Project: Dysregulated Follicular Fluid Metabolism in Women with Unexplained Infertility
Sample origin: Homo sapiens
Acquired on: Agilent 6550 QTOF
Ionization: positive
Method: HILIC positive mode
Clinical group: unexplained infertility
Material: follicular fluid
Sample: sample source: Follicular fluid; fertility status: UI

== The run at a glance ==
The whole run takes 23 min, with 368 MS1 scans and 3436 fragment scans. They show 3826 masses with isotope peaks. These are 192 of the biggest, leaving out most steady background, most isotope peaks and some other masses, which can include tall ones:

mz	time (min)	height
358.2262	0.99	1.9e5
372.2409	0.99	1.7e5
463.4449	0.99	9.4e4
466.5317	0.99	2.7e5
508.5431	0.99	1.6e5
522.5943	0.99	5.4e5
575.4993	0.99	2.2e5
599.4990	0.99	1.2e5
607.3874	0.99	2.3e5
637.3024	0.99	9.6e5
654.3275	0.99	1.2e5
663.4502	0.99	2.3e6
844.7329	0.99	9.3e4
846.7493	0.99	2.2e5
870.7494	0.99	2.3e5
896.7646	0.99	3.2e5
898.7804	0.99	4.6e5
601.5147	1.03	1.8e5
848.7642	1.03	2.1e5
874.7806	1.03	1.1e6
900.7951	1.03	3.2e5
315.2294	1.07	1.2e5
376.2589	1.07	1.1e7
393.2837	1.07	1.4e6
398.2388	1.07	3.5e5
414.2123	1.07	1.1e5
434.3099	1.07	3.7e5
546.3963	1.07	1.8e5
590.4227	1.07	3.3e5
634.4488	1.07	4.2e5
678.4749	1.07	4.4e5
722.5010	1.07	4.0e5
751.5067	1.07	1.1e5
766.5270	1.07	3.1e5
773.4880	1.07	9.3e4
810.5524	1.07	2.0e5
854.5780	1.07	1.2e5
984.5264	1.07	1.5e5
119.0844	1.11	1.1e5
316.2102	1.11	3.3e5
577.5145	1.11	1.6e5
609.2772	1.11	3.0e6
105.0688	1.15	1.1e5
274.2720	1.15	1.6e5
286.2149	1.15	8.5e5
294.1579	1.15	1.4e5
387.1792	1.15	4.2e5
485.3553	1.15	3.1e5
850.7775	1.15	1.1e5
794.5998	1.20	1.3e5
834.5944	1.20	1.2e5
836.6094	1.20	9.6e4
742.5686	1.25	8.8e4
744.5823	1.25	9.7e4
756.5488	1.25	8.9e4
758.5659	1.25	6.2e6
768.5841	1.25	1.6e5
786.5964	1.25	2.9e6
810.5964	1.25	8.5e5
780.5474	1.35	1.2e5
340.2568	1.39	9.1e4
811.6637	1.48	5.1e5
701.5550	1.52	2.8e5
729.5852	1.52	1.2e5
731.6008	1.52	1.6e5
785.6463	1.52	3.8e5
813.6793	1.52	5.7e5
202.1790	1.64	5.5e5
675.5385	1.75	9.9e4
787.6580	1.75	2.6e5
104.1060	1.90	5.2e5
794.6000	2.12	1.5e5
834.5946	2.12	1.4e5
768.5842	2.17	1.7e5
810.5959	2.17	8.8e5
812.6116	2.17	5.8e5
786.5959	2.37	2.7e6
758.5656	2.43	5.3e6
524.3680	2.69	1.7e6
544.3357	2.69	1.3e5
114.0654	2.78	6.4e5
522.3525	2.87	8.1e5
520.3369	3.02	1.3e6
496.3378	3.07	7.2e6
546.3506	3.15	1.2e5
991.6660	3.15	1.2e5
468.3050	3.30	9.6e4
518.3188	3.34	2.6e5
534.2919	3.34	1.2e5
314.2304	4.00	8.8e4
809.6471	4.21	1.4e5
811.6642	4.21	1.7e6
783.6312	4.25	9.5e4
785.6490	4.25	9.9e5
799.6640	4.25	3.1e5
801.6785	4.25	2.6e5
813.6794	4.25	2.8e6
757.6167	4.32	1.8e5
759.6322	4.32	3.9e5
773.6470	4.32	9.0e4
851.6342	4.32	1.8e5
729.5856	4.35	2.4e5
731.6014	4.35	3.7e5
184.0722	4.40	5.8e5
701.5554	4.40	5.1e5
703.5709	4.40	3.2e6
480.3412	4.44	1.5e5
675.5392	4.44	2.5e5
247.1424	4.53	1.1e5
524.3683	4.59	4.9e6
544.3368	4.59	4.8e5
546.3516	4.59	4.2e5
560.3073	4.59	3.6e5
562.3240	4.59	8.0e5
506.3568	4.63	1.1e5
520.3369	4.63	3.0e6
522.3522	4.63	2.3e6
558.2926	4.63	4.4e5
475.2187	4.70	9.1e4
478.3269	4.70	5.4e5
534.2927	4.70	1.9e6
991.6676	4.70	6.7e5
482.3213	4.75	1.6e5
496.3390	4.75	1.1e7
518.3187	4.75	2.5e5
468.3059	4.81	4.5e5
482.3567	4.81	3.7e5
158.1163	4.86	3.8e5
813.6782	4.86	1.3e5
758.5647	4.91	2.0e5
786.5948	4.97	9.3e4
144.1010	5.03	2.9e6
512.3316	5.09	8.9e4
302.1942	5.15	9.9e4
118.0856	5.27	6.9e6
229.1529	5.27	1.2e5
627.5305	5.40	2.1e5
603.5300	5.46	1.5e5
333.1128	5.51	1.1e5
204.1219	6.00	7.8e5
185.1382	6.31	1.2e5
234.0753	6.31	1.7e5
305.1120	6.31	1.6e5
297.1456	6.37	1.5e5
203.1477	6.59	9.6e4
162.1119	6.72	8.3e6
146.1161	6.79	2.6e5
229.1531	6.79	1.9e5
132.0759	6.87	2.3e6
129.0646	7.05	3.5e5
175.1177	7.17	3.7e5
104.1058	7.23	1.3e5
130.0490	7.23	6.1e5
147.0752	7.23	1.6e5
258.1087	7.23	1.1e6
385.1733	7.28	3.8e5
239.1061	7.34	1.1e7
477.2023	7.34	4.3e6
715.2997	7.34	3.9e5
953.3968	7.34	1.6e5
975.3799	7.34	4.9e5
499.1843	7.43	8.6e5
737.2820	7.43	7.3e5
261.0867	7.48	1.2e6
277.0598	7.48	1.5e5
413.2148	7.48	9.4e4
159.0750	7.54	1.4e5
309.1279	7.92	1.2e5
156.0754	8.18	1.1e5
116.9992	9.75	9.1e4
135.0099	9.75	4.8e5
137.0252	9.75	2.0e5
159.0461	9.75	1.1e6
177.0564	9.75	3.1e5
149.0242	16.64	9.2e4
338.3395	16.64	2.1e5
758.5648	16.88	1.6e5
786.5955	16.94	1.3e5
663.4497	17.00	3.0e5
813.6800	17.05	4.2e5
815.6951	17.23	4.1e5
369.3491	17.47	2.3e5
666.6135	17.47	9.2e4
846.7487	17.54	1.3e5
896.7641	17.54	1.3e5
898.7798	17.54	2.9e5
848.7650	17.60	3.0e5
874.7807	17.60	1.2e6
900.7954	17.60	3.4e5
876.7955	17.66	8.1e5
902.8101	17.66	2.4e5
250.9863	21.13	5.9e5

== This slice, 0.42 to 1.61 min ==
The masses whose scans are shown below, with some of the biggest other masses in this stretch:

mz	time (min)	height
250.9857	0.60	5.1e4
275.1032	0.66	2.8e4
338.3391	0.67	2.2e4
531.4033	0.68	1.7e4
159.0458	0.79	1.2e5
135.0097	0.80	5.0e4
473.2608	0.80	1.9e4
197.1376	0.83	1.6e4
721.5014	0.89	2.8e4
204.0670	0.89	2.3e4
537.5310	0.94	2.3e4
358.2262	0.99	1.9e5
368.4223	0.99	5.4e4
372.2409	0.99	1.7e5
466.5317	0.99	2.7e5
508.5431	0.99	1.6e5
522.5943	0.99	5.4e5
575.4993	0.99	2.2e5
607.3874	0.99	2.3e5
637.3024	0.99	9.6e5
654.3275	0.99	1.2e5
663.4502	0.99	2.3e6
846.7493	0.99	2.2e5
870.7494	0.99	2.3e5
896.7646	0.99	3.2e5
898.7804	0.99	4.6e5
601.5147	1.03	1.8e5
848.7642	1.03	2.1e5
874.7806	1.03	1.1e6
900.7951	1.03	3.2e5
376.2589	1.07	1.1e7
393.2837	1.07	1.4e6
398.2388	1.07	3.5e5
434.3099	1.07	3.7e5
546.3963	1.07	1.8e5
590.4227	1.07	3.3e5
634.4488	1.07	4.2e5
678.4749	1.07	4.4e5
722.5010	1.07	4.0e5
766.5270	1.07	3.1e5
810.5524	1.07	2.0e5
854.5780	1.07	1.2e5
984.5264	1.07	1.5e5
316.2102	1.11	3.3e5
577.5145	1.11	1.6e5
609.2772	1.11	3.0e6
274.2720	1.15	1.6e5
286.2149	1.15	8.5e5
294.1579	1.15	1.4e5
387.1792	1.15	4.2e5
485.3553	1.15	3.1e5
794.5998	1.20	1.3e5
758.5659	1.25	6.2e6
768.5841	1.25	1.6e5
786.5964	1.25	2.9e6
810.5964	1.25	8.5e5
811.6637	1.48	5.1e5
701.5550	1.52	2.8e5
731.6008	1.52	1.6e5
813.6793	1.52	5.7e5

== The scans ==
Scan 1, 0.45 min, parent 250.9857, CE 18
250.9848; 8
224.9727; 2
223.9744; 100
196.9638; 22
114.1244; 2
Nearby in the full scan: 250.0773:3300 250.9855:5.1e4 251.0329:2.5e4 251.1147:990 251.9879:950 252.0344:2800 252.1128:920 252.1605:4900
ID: Likely inorganic or metal-containing ion. This scan alone may not settle the call. Confidence 0.78.

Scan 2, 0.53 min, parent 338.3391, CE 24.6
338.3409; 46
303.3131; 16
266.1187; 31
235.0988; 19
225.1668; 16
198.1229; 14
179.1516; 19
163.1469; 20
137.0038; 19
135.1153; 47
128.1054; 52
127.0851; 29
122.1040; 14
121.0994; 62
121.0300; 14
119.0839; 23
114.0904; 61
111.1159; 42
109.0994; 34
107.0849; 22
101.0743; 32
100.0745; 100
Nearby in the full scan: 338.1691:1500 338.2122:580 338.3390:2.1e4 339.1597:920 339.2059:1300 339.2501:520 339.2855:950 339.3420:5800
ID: Tentative composition C22H44NO+. Confidence 0.66.
Peak formulas, by exact mass: 100.0745 C5H10NO+; 107.0849 C8H11+; 109.0994 C8H13+; 111.1159 C8H15+; 114.0904 C6H12NO+; 119.0839 C9H11+; 121.0994 C9H13+; 128.1054 C7H14NO+; 135.1153 C10H15+; 163.1469 C12H19+; 338.3409 precursor

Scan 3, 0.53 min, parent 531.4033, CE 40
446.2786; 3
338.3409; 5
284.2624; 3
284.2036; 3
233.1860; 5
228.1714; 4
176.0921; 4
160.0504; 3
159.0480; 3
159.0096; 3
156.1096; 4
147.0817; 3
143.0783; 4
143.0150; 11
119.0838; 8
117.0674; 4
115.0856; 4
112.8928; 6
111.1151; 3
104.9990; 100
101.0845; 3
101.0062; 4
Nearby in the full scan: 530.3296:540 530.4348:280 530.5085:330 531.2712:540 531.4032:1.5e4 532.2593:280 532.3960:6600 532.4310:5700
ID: Tentative composition C30H59O5S+. Confidence 0.58.
Peak formulas, by exact mass: 104.9990 C3H5O2S+; 119.0838 C9H11+; 143.0150 C6H7O2S+
Possible structures for C30H58O5S [M+H]+ (probability): 38% Didodecyl 3,3'-sulphinylbispropionate, CCCCCCCCCCCCOC(=O)CC[S+]([O-])CCC(=O)OCCCCCCCCCCCC; 62% other

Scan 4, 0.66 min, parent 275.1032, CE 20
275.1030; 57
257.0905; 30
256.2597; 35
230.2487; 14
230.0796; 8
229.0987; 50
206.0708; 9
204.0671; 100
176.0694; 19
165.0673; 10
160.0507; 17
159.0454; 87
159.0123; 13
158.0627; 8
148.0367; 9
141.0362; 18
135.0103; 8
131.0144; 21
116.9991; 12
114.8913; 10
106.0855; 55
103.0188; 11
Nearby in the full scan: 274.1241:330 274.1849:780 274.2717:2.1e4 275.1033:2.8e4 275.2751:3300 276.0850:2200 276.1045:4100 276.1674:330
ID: Tentative formulas, best first: C11H19N2O4S+ 0.56. Top candidate: [M+H]+ of C11H18N2O4S. Assuming C11H19N2O4S+: fragment formulas: 229.0987 C10H17N2O2S+, 204.0671 C8H14NO3S+, 176.0694 C10H10NO2+, 165.0673 C5H13N2O2S+, 159.0454 C7H11O2S+, 158.0627 C7H12NOS+, 141.0362 C7H9OS+, 135.0103 C4H7O3S+, 131.0144 C5H7O2S+, 116.9991 C4H5O2S+, 106.0855 C4H12NO2+. Neutral losses: CH2O2 to 229.0987.

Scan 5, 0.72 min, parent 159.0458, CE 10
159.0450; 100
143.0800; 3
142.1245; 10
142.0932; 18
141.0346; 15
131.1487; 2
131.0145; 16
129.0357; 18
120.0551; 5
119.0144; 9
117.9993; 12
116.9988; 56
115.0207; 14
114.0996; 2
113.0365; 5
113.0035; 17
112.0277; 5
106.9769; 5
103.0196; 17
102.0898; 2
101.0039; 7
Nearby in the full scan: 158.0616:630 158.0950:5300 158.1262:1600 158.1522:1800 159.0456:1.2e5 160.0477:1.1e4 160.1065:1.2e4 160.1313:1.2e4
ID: Neutral losses: C2H4 to 131.0145, CH2O to 129.0357, C3H6 to 116.9988, C2H6O to 113.0035.

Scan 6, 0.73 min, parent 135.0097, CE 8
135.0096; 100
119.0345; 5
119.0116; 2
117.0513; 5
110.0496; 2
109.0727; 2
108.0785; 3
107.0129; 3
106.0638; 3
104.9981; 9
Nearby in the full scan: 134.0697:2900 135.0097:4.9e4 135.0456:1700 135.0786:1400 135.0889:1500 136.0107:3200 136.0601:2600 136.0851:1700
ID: Neutral losses: CH2O to 104.9981.

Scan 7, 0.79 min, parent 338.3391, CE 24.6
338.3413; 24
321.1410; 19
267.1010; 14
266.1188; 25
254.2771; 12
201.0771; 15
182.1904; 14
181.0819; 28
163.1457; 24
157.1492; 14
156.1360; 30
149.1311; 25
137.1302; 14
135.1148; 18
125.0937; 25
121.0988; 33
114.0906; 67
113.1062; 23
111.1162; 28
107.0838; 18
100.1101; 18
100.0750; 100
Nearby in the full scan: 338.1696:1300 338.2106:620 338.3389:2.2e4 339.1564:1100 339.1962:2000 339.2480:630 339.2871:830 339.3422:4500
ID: The ion is C22H44NO+. This scan alone may not settle the call.

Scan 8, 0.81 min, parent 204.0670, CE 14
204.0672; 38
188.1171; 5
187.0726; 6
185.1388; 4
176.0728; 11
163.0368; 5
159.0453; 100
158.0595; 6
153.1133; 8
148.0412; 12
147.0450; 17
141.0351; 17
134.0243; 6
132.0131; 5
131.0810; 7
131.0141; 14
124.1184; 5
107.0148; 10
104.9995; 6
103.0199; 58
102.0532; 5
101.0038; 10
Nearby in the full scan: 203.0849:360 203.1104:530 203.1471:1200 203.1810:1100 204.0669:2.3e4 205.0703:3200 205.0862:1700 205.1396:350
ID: Neutral losses: CO to 176.0728, CH3NO to 159.0453.

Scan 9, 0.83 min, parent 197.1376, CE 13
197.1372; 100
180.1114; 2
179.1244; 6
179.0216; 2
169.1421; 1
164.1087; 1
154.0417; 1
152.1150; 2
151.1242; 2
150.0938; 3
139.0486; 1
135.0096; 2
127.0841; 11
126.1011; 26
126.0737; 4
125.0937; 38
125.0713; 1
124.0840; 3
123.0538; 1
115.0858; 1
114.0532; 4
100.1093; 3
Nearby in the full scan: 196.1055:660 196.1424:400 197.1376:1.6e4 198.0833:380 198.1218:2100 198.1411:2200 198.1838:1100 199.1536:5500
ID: Tentative formulas, best first: C9H17N4O+ 0.64. Assuming C9H17N4O+: fragment formulas: 180.1114 C9H14N3O+, 126.1011 C6H12N3+.

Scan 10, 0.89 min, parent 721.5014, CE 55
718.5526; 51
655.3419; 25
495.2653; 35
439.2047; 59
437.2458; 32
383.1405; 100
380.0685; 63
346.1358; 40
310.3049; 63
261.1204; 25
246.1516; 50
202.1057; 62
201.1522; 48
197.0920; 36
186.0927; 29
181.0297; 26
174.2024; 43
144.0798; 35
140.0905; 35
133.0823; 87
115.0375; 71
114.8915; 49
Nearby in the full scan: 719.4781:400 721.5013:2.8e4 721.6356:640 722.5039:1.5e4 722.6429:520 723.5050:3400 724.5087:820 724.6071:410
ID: Fragments with one fitting formula: 144.0798 C10H10N+, 115.0375 C5H7O3+.

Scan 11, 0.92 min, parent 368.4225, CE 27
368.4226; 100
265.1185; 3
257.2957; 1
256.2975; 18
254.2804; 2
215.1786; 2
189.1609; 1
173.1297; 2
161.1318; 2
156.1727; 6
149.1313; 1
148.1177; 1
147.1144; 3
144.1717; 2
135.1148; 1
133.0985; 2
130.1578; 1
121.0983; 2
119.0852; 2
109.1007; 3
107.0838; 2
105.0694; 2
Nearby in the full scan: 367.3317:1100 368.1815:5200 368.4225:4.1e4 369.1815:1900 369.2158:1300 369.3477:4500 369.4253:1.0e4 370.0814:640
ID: The ion is C25H54N+. This scan alone may not settle the call.

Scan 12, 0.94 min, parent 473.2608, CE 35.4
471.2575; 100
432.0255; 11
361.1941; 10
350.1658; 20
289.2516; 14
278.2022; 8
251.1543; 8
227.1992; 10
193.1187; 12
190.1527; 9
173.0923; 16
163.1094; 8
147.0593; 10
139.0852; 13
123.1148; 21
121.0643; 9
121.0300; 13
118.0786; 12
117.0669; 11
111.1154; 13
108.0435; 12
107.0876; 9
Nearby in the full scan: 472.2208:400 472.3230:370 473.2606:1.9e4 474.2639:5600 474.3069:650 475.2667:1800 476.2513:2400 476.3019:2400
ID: Fragments with one fitting formula: 139.0852 C7H11N2O+, 111.1154 C8H15+, 108.0435 C6H6NO+.

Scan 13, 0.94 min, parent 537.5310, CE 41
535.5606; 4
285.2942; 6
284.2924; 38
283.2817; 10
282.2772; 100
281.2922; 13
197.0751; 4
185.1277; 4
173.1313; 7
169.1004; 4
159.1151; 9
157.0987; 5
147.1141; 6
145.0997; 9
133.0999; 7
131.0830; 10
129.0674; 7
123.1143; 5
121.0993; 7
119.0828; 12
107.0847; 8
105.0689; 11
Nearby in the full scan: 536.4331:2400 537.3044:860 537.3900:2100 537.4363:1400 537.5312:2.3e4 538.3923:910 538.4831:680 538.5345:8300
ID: C34H69N2O2+; most likely C34H68N2O2 as [M+H]+. No structure assigned. This scan alone may not settle the call. Confidence 0.93.
Peak formulas, by exact mass: 105.0689 C8H9+; 107.0847 C8H11+; 121.0993 C9H13+; 133.0999 C10H13+; 145.0997 C11H13+; 157.0987 C12H13+; 159.1151 C12H15+; 173.1313 C13H17+; 281.2922 C18H37N2+; 282.2772 C18H36NO+; 284.2924 C18H38NO+
Possible structures for C34H68N2O2 [M+H]+ (probability): 45% N-[2-(hexadecanoylamino)ethyl]hexadecanamide, CCCCCCCCCCCCCCCC(=O)NCCNC(=O)CCCCCCCCCCCCCCC; 55% other

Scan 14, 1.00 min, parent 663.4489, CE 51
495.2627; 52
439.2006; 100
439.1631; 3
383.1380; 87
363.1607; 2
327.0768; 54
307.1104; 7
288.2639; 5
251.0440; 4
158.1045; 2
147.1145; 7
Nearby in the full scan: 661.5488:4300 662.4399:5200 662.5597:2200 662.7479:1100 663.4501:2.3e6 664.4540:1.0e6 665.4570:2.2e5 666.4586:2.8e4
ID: Likely Tris(2,4-di-tert-butylphenyl)phosphate, CC(C)(C)c1ccc(OP(=O)(Oc2ccc(C(C)(C)C)cc2C(C)(C)C)Oc2ccc(C(C)(C)C)cc2C(C)(C)C)c(C(C)(C)C)c1 or a close isomer (C42H63O4P, [M+H]+). Confidence 0.80. Likely class: Organic phosphoric acids and derivatives.
Peak formulas, by exact mass: 147.1145 C11H15+; 383.1380 C22H24O4P+; 439.2006 C26H32O4P+; 495.2627 C30H40O4P+
Possible structures for C42H63O4P [M+H]+ (probability): 42% Tris(2,4-di-tert-butylphenyl)phosphate, CC(C)(C)c1ccc(OP(=O)(Oc2ccc(C(C)(C)C)cc2C(C)(C)C)Oc2ccc(C(C)(C)C)cc2C(C)(C)C)c(C(C)(C)C)c1; 3% tris(3,5-ditert-butylphenyl) phosphate, CC(C)(C)c1cc(OP(=O)(Oc2cc(C(C)(C)C)cc(C(C)(C)C)c2)Oc2cc(C(C)(C)C)cc(C(C)(C)C)c2)cc(C(C)(C)C)c1; 55% other

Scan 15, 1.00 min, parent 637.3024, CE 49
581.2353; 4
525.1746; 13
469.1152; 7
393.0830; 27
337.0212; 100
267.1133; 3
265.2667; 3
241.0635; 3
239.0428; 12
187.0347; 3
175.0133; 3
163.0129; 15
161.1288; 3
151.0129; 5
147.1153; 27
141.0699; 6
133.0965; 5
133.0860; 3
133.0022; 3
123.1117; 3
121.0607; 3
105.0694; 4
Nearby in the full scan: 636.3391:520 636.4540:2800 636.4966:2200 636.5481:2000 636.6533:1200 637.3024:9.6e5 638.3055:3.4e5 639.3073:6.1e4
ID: Tentative composition C33H51O8P2+. Confidence 0.70.
Peak formulas, by exact mass: 105.0694 C8H9+; 147.1153 C11H15+; 239.0428 C4H17O7P2+; 337.0212 C11H15O8P2+; 393.0830 C15H23O8P2+; 525.1746 C25H35O8P2+
Possible structures for C33H50O8P2 [M+H]+ (probability): 15% CC(C)(C)c1ccc(OP2(=O)OCC3(CO2)COP(=O)(Oc2ccc(C(C)(C)C)cc2C(C)(C)C)OC3)c(C(C)(C)C)c1; 7% CC(C)(C)c1cccc(C(C)(C)C)c1OP1(=O)OCC2(CO1)COP(=O)(Oc1c(C(C)(C)C)cccc1C(C)(C)C)OC2 (in silico); 78% other

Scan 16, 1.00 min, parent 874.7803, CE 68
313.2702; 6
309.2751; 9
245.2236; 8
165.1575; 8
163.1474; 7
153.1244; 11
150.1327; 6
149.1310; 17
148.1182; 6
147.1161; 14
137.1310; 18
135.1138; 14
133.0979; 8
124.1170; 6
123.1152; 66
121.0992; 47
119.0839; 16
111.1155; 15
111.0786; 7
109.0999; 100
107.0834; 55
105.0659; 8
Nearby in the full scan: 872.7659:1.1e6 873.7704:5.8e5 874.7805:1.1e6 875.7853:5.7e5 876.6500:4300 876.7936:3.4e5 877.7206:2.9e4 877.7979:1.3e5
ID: C55H104NO6+; most likely C55H100O6 as [M+NH4]+. No structure assigned. Confidence 0.97. Likely class: Glycerolipids.
Peak formulas, by exact mass: 109.0999 C8H13+; 111.0786 C7H11O+; 111.1155 C8H15+; 119.0839 C9H11+; 121.0992 C9H13+; 123.1152 C9H15+; 137.1310 C10H17+; 147.1161 C11H15+; 149.1310 C11H17+; 163.1474 C12H19+; 245.2236 C18H29+; 309.2751 C20H37O2+; 313.2702 C19H37O3+

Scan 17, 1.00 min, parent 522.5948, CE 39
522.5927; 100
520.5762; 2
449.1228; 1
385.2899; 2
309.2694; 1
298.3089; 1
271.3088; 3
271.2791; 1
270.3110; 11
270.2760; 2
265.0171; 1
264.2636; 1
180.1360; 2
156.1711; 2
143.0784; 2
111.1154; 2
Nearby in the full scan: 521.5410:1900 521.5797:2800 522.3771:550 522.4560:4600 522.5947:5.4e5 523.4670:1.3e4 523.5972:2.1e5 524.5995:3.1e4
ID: Tentative composition C36H76N+. This scan alone may not settle the call.

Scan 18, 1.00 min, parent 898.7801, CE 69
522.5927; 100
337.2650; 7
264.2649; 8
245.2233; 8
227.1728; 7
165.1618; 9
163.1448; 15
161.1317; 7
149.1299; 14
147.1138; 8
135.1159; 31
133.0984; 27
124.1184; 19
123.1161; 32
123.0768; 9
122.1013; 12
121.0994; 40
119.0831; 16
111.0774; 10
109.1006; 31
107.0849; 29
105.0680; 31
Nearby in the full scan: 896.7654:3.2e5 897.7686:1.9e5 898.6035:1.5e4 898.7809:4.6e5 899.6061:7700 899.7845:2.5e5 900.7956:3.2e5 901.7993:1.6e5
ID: The ion is C57H104NO6+. Confidence 0.95.
Peak formulas, by exact mass: 105.0680 C8H9+; 107.0849 C8H11+; 109.1006 C8H13+; 121.0994 C9H13+; 123.1161 C9H15+; 135.1159 C10H15+; 161.1317 C12H17+; 165.1618 C12H21+; 245.2233 C18H29+; 522.5927 C36H76N+

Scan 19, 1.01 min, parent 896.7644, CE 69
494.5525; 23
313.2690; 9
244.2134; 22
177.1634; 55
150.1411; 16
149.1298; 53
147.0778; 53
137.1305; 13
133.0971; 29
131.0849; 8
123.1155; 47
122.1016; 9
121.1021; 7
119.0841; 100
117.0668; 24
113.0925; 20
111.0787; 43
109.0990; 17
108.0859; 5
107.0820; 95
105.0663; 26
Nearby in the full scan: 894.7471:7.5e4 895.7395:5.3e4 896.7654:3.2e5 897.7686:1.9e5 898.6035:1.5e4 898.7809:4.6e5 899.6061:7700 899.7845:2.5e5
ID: Tentative composition C57H102NO6+. This scan alone may not settle the call. Some main peaks are unassigned, so the spectrum may be mixed.

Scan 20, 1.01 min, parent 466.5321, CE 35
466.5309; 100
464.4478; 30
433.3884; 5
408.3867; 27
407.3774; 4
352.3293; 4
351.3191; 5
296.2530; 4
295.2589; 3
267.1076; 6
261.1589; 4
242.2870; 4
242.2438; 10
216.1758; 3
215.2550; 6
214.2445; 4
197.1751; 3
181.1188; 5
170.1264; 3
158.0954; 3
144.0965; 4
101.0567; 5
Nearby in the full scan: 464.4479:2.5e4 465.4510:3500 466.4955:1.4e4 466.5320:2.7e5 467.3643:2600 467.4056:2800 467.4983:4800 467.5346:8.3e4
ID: Tentative composition C32H68N+. This scan alone may not settle the call.

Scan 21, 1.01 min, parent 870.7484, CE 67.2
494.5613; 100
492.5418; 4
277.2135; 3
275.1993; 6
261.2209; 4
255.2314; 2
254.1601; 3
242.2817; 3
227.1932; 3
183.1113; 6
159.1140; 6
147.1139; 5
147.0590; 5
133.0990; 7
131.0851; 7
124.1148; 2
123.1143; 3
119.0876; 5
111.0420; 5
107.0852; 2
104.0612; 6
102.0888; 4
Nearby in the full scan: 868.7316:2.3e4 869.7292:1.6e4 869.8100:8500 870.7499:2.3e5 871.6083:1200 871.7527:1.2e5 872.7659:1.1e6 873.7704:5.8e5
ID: Tentative composition C55H100NO6+. This scan alone may not settle the call. Confidence 0.72.
Peak formulas, by exact mass: 131.0851 C10H11+; 133.0990 C10H13+; 494.5613 C34H72N+

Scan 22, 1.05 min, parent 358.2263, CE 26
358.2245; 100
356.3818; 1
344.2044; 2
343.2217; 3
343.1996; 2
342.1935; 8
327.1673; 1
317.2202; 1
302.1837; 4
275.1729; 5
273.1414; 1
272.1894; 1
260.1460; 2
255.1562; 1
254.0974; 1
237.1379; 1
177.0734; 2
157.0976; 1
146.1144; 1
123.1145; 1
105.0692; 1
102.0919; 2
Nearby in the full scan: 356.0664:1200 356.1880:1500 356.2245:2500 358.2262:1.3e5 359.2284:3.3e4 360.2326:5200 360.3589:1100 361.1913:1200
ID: The ion is C24H28N3+. This scan alone may not settle the call.

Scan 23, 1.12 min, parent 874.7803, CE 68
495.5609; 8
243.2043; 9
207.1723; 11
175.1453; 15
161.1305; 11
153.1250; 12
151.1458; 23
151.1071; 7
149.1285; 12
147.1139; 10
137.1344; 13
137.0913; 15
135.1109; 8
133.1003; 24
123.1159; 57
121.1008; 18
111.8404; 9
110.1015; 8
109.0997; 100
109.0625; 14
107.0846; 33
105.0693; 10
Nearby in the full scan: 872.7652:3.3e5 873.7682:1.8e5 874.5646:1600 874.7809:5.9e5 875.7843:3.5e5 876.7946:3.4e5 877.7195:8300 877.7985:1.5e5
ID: C55H104NO6+; most likely C55H100O6 as [M+NH4]+. No structure assigned. Confidence 0.95. Likely class: Glycerolipids.
Peak formulas, by exact mass: 105.0693 C8H9+; 107.0846 C8H11+; 109.0997 C8H13+; 121.1008 C9H13+; 123.1159 C9H15+; 133.1003 C10H13+; 151.1458 C11H19+; 153.1250 C10H17O+; 161.1305 C12H17+; 207.1723 C14H23O+

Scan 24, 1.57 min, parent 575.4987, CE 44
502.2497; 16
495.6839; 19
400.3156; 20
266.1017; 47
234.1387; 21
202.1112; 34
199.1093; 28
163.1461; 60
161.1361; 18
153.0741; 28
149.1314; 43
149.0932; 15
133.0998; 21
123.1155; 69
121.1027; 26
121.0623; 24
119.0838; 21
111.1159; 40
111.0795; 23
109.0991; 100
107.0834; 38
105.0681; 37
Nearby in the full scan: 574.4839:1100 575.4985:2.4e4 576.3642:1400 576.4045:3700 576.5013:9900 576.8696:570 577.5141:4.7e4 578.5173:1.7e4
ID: Tentative composition C37H67O4+. Some main peaks are unassigned, so the spectrum may be mixed.

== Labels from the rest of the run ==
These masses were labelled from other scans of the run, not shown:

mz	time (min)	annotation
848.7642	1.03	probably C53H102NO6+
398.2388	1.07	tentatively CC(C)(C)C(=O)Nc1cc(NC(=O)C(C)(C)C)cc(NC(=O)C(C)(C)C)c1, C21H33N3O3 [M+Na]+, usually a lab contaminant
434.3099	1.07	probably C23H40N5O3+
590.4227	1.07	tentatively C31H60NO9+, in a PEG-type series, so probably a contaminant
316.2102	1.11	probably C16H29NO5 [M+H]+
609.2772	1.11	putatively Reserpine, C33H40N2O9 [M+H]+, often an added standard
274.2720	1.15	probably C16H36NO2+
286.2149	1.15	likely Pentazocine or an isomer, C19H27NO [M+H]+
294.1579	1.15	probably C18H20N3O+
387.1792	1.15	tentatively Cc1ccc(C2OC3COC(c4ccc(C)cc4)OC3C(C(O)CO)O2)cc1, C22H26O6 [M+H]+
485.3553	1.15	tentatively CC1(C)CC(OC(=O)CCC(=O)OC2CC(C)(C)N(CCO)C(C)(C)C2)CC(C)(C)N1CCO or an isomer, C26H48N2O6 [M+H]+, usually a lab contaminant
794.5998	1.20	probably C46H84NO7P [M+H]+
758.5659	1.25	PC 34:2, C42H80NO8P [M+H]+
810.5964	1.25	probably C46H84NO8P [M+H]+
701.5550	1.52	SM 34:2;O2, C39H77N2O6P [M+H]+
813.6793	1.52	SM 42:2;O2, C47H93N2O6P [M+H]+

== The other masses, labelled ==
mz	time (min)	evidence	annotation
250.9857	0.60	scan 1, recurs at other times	probably an inorganic or metal-containing ion (perhaps background, or a peak's tail)
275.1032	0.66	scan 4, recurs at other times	unlabelled (perhaps background, or a peak's tail)
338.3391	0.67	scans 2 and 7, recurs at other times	tentatively C22H44NO+ (perhaps background, or a peak's tail)
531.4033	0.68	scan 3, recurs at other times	tentatively C30H59O5S+ (perhaps background, or a peak's tail)
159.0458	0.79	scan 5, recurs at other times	unlabelled (perhaps background, or a peak's tail)
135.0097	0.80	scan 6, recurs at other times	unlabelled (perhaps background, or a peak's tail)
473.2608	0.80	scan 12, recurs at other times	unlabelled (perhaps background, or a peak's tail)
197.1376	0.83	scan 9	unlabelled
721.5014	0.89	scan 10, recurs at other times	unlabelled (perhaps background, or a peak's tail)
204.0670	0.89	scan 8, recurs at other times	unlabelled (perhaps background, or a peak's tail)
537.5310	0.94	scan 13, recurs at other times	probably C34H68N2O2 [M+H]+ (perhaps background, or a peak's tail)
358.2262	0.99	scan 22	probably C24H28N3+
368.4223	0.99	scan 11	probably C25H54N+
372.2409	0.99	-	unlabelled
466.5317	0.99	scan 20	tentatively C32H68N+
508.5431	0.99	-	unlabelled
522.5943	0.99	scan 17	tentatively C36H76N+
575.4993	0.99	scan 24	tentatively C37H67O4+ (the spectrum may be mixed)
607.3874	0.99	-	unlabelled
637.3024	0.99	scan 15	tentatively C33H51O8P2+
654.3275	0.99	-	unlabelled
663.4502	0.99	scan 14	likely Tris(2,4-di-tert-butylphenyl)phosphate or an isomer, C42H63O4P [M+H]+, usually a lab contaminant
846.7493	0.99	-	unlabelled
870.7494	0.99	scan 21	tentatively C55H100NO6+
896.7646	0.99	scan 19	tentatively C57H102NO6+ (the spectrum may be mixed)
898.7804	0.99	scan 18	C57H104NO6+
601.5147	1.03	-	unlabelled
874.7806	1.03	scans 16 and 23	probably C55H100O6 [M+NH4]+
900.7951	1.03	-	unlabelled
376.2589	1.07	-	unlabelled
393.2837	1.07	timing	probably [M+NH4]+ of the molecule that gives 398.2388 (C21H33N3O3), usually a lab contaminant
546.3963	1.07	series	likely a PEG-type polymer or detergent, one of a series 44.026 Da apart in neutral mass
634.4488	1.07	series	likely a PEG-type polymer or detergent, one of a series 44.026 Da apart in neutral mass
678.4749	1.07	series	likely a PEG-type polymer or detergent, one of a series 44.026 Da apart in neutral mass
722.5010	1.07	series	likely a PEG-type polymer or detergent, one of a series 44.026 Da apart in neutral mass
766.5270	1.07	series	likely a PEG-type polymer or detergent, one of a series 44.026 Da apart in neutral mass
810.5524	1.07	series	likely a PEG-type polymer or detergent, one of a series 44.026 Da apart in neutral mass
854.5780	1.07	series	likely a PEG-type polymer or detergent, one of a series 44.026 Da apart in neutral mass
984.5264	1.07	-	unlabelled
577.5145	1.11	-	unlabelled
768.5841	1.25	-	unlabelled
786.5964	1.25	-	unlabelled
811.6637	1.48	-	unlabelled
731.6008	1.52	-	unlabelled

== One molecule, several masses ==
- At 1.07 min, 2 masses probably come from one molecule, tentatively CC(C)(C)C(=O)Nc1cc(NC(=O)C(C)(C)C)cc(NC(=O)C(C)(C)C)c1 (C21H33N3O3), usually a lab contaminant: 398.2388 [M+Na]+ and 393.2837 [M+NH4]+.